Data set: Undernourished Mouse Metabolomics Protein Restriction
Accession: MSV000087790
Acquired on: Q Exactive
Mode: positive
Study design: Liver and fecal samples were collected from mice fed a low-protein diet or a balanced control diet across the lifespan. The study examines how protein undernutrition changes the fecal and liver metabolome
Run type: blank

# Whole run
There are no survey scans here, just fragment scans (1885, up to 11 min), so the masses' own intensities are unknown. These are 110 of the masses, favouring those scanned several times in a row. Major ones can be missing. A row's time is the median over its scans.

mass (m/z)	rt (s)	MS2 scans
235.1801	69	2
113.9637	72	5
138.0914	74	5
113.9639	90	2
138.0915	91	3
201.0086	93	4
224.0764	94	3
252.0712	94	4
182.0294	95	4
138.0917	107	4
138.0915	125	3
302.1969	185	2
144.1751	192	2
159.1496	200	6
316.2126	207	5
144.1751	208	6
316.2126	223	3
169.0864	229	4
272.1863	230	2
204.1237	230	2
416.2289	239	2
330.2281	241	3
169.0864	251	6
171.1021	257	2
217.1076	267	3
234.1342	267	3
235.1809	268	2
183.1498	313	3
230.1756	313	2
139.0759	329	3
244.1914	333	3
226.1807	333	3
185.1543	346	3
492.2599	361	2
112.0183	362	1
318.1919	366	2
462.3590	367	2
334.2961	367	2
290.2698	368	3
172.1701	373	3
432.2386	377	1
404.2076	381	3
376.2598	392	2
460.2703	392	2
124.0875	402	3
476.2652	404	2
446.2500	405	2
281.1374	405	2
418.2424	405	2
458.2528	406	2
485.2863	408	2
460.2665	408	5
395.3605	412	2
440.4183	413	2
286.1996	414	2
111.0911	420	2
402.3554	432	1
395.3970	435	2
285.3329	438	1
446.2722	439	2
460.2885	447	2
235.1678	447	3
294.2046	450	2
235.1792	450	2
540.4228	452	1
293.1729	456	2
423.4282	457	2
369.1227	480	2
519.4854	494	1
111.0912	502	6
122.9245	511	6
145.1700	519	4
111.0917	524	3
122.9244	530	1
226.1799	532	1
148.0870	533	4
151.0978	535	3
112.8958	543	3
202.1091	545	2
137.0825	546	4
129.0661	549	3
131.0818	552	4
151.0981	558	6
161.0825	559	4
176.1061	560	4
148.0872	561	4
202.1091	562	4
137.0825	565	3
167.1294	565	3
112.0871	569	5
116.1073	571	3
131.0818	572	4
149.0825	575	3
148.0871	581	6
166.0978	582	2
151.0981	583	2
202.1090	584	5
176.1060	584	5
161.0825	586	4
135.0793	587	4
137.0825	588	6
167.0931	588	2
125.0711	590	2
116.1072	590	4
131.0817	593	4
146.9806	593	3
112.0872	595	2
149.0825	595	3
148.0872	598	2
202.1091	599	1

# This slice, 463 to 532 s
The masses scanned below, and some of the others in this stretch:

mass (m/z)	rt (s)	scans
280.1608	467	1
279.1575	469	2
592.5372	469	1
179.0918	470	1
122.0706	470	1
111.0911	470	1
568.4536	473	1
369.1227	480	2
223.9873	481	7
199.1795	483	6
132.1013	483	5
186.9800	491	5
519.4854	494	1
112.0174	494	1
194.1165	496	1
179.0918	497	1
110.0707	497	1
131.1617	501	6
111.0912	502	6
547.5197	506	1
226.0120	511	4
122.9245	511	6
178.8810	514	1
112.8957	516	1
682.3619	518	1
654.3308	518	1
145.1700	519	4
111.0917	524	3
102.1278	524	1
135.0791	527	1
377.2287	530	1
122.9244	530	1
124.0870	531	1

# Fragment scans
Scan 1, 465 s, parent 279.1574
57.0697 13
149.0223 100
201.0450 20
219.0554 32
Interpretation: [M+H]+ of C16H22O4; a weak lead is Dibutyl phthalate, CCCCOC(=O)c1ccccc1C(=O)OCCCC or something close to it. A better scan would help confirm this.
Fragment ions:
- 149.0223 = C8H5O3+
- 57.0697 = C4H9+

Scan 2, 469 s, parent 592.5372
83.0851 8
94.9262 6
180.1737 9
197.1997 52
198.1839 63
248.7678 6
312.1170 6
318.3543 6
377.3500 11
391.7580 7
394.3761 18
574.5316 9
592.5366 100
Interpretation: [M+H]+ of C36H69N3O3; best candidate, uncertain: 1,14,27-triazacyclononatriacontane-2,15,28-trione, O=C1CCCCCCCCCCCNC(=O)CCCCCCCCCCCNC(=O)CCCCCCCCCCCN1.
Candidates for C36H69N3O3 [M+H]+, with the chance of each:
- 1,14,27-triazacyclononatriacontane-2,15,28-trione, O=C1CCCCCCCCCCCNC(=O)CCCCCCCCCCCNC(=O)CCCCCCCCCCCN1, p=52%
- something else, p=48%
Fragment ions:
- 592.5366 = C36H70N3O3+ (precursor)
- 574.5316 = C36H68N3O2+
- 394.3761 = C24H48N3O+
- 377.3500 = C24H45N2O+
- 198.1839 = C12H24NO+
- 180.1737 = C12H22N+
- 83.0851 = C6H11+

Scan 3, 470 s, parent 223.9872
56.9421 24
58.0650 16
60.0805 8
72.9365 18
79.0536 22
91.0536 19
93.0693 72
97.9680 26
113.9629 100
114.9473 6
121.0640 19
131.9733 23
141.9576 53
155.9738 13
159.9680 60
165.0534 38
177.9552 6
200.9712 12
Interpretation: Reads as inorganic or metal-containing ion.

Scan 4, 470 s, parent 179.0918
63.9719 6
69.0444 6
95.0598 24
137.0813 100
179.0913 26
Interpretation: Likely formula C8H10N4O ([M+H]+, ion C8H11N4O+).
Fragment ions:
- 179.0913 = C8H11N4O+ (precursor)
- 137.0813 = C6H9N4+
- 95.0598 = C5H7N2+
- 69.0444 = C3H5N2+

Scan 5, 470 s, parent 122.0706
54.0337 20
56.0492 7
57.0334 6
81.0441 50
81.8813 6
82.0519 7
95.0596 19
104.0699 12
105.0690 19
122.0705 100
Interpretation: Ion formula C6H8N3+; adduct and structure open.
Fragment ions:
- 122.0705 = C6H8N3+ (precursor)
- 95.0596 = C5H7N2+
- 81.0441 = C4H5N2+
- 56.0492 = C3H6N+
- 54.0337 = C3H4N+

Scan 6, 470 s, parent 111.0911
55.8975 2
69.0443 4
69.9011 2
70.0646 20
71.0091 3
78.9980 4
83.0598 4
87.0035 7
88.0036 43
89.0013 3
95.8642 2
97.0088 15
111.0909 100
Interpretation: Best ion formula, uncertain: C6H11N2+. Possibly formed in the source.

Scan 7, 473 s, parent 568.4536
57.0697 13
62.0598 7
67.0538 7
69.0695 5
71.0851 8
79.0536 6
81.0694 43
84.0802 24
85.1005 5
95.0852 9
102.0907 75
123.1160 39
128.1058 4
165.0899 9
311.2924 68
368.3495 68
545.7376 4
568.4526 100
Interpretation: Likely formula C33H61NO6 ([M+H]+, ion C33H62NO6+).
Candidates for C33H61NO6 [M+H]+, with the chance of each:
- CCCCCCCCCCCCCCCCCC(=O)OCCN1C(C)(C)CC(OC(=O)CCC(=O)O)CC1(C)C (in silico), p=22%
- something else, p=78%
Fragment ions:
- 568.4526 = C33H62NO6+ (precursor)
- 368.3495 = C23H46NO2+
- 311.2924 = C20H39O2+
- 165.0899 = C10H13O2+
- 128.1058 = C7H14NO+
- 123.1160 = C9H15+
- 102.0907 = C5H12NO+
- 95.0852 = C7H11+
- 85.1005 = C6H13+
- 84.0802 = C5H10N+
- 81.0694 = C6H9+
- 79.0536 = C6H7+
- 71.0851 = C5H11+
- 69.0695 = C5H9+
- 67.0538 = C5H7+
- 62.0598 = C2H8NO+
- 57.0697 = C4H9+

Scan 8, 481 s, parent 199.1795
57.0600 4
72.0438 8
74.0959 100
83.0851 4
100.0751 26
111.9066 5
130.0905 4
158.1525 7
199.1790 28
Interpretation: Likely formula C11H22N2O ([M+H]+, ion C11H23N2O+).
Candidates for C11H22N2O [M+H]+, with the chance of each:
- 3-cyclohexyl-1,1-diethylurea, CCN(CC)C(=O)NC1CCCCC1, p=36%
- something else, p=64%
Fragment ions:
- 199.1790 = C11H23N2O+ (precursor)
- 100.0751 = C5H10NO+
- 83.0851 = C6H11+
- 74.0959 = C4H12N+
- 72.0438 = C3H6NO+

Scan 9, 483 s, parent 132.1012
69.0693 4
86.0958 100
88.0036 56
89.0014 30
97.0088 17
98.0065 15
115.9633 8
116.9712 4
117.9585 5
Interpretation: Likely formula C6H13NO2 ([M+H]+, ion C6H14NO2+). Some main peaks are unassigned, so the spectrum may be mixed.

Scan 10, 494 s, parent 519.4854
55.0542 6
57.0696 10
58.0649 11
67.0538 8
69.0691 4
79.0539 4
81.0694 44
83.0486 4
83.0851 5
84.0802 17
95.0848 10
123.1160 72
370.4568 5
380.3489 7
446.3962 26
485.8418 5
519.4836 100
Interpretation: Low-mass fragments fit 84.0802 C5H10N+, 83.0851 C6H11+, 69.0691 C5H9+, 58.0649 C3H8N+, 57.0696 C4H9+, 55.0542 C4H7+. Often a marker: 84.0802 (lysine or pipecolate immonium); isomers are possible. Ranked ion formulas (unconfirmed): C33H63N2O2+, score 0.26. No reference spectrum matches.

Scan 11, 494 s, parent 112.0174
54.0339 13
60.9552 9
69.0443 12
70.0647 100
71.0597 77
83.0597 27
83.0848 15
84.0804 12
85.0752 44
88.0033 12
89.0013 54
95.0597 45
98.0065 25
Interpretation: Formula: undetermined. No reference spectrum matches.

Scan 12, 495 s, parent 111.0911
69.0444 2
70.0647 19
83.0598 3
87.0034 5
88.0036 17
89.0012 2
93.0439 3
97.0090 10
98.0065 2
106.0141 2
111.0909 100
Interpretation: Ion formula C6H11N2+; adduct and structure open.

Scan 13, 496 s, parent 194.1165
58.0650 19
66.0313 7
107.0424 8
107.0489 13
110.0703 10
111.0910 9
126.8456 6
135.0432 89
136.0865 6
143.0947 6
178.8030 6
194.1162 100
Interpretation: [M]+ of C11H16NO2; a weak lead is (4-carboxyphenyl)methyl-trimethylazanium, C[N+](C)(C)Cc1ccc(C(=O)O)cc1 or something close to it.
Candidates for C11H16NO2 [M]+, with the chance of each:
- (4-carboxyphenyl)methyl-trimethylazanium, C[N+](C)(C)Cc1ccc(C(=O)O)cc1, p=33%
- (3-carboxyphenyl)methyl-trimethylazanium, C[N+](C)(C)Cc1cccc(C(=O)O)c1, p=6%
- something else, p=61%
Fragment ions:
- 194.1162 = C11H16NO2+ (precursor)
- 135.0432 = C8H7O2+
- 107.0489 = C7H7O+
- 58.0650 = C3H8N+

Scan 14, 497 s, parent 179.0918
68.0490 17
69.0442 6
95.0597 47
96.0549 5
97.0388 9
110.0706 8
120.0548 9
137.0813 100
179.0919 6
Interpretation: Neutral losses: C2H2O to 137.0813. Low-mass fragments fit 69.0442 C3H5N2+. Ranked ion formulas (unconfirmed): C8H11N4O+, score 0.09. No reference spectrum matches.

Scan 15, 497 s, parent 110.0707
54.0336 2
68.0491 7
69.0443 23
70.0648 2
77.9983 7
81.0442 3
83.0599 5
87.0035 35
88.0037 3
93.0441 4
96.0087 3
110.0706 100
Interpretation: Ion formula C5H8N3+; adduct and structure open.

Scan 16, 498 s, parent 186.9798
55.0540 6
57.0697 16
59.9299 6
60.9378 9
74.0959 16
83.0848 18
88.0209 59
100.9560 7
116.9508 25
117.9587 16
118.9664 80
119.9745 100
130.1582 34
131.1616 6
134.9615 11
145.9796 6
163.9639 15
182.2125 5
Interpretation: Reads as inorganic or metal-containing ion.

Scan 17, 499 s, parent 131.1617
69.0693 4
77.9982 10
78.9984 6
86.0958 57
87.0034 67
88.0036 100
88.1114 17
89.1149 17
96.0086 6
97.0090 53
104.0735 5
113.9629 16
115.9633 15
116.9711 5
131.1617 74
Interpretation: Neutral losses: C3H6 to 89.1149. Formula: undetermined. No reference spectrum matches.

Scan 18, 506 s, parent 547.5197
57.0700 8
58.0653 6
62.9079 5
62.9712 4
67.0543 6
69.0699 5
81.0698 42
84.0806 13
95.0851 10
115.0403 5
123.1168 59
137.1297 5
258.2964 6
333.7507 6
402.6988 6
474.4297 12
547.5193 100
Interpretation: Likely formula C35H66N2O2 ([M+H]+, ion C35H67N2O2+).
Candidates for C35H66N2O2 [M+H]+, with the chance of each:
- CCCCCCCCCCCCCCCCCCCCCCC1CC(=O)N(C2CC(C)(C)NC(C)(C)C2)C1=O (in silico), p=15%
- CCCCCCCCCCCCCCCCC(C)C(C)CC1C(=O)N(C2CC(C)(C)NC(C)(C)C2)C(=O)C1C, p=5%
- CCCCCCCCCCCCCCCCCCC(C)CC1C(=O)N(C2CC(C)(C)NC(C)(C)C2)C(=O)C1C, p=4%
- something else, p=76%
Fragment ions:
- 547.5193 = C35H67N2O2+ (precursor)
- 474.4297 = C31H56NO2+
- 123.1168 = C9H15+
- 95.0851 = C7H11+
- 84.0806 = C5H10N+
- 81.0698 = C6H9+
- 69.0699 = C5H9+
- 67.0543 = C5H7+
- 58.0653 = C3H8N+
- 57.0700 = C4H9+

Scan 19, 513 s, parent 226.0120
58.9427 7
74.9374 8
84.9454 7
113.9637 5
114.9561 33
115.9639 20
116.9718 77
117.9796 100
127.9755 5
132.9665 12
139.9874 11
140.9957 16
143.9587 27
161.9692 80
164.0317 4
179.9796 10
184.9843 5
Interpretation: Reads as inorganic or metal-containing ion.

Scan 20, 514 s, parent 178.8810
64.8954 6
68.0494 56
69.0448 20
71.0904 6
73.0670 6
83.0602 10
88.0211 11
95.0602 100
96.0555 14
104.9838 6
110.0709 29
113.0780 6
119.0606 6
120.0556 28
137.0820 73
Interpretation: Formula: undetermined. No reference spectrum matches.

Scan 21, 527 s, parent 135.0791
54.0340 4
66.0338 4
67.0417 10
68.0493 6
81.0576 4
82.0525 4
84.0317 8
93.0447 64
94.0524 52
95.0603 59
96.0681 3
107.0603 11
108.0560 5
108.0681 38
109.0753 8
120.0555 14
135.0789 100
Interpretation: Neutral losses: HCN to 108.0681. Low-mass fragments fit 95.0603 C5H7N2+, 68.0493 C4H6N+, 66.0338 C4H4N+. Formula: undetermined. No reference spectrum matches.

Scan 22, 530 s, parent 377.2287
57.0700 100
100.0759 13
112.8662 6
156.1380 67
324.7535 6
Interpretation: Low-mass fragments fit 57.0700 C4H9+. Ranked ion formulas (unconfirmed): C17H33N2O7+, score 0.19. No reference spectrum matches.

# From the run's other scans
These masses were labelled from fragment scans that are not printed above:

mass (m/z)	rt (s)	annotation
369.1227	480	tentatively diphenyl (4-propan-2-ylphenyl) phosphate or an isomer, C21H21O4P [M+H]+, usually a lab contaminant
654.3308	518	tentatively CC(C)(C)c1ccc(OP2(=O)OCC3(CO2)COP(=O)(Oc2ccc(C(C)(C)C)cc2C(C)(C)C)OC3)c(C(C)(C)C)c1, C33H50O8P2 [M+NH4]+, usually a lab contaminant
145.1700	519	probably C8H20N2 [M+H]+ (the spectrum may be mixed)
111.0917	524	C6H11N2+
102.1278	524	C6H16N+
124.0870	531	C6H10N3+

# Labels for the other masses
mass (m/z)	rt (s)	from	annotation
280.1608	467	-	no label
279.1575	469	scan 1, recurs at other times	tentatively Dibutyl phthalate or an isomer, C16H22O4 [M+H]+, usually a lab contaminant (perhaps background, or a peak's tail)
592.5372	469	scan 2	tentatively 1,14,27-triazacyclononatriacontane-2,15,28-trione, C36H69N3O3 [M+H]+, usually a lab contaminant
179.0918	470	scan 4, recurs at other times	probably C8H10N4O [M+H]+ (perhaps background, or a peak's tail)
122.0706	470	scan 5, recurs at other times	C6H8N3+ (perhaps background, or a peak's tail)
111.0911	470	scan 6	tentatively C6H11N2+
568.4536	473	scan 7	probably C33H61NO6 [M+H]+
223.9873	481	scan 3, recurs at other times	probably an inorganic or metal-containing ion (perhaps background, or a peak's tail)
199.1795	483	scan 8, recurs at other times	probably C11H22N2O [M+H]+ (perhaps background, or a peak's tail)
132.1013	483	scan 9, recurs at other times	probably C6H13NO2 [M+H]+ (the spectrum may be mixed) (perhaps background, or a peak's tail)
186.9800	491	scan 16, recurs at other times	probably an inorganic or metal-containing ion (perhaps background, or a peak's tail)
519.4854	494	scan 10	no label
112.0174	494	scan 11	no label
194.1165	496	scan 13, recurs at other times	tentatively (4-carboxyphenyl)methyl-trimethylazanium or an isomer, C11H16NO2 [M]+, usually a lab contaminant (perhaps background, or a peak's tail)
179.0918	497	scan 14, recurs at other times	no label (perhaps background, or a peak's tail)
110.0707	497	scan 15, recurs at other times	probably C5H8N3+ (perhaps background, or a peak's tail)
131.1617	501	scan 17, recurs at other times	no label (perhaps background, or a peak's tail)
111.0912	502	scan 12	probably C6H11N2+
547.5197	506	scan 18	probably C35H66N2O2 [M+H]+
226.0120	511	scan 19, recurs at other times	probably an inorganic or metal-containing ion (perhaps background, or a peak's tail)
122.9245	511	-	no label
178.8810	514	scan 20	no label
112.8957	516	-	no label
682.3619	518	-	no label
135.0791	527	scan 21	no label
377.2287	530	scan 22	no label
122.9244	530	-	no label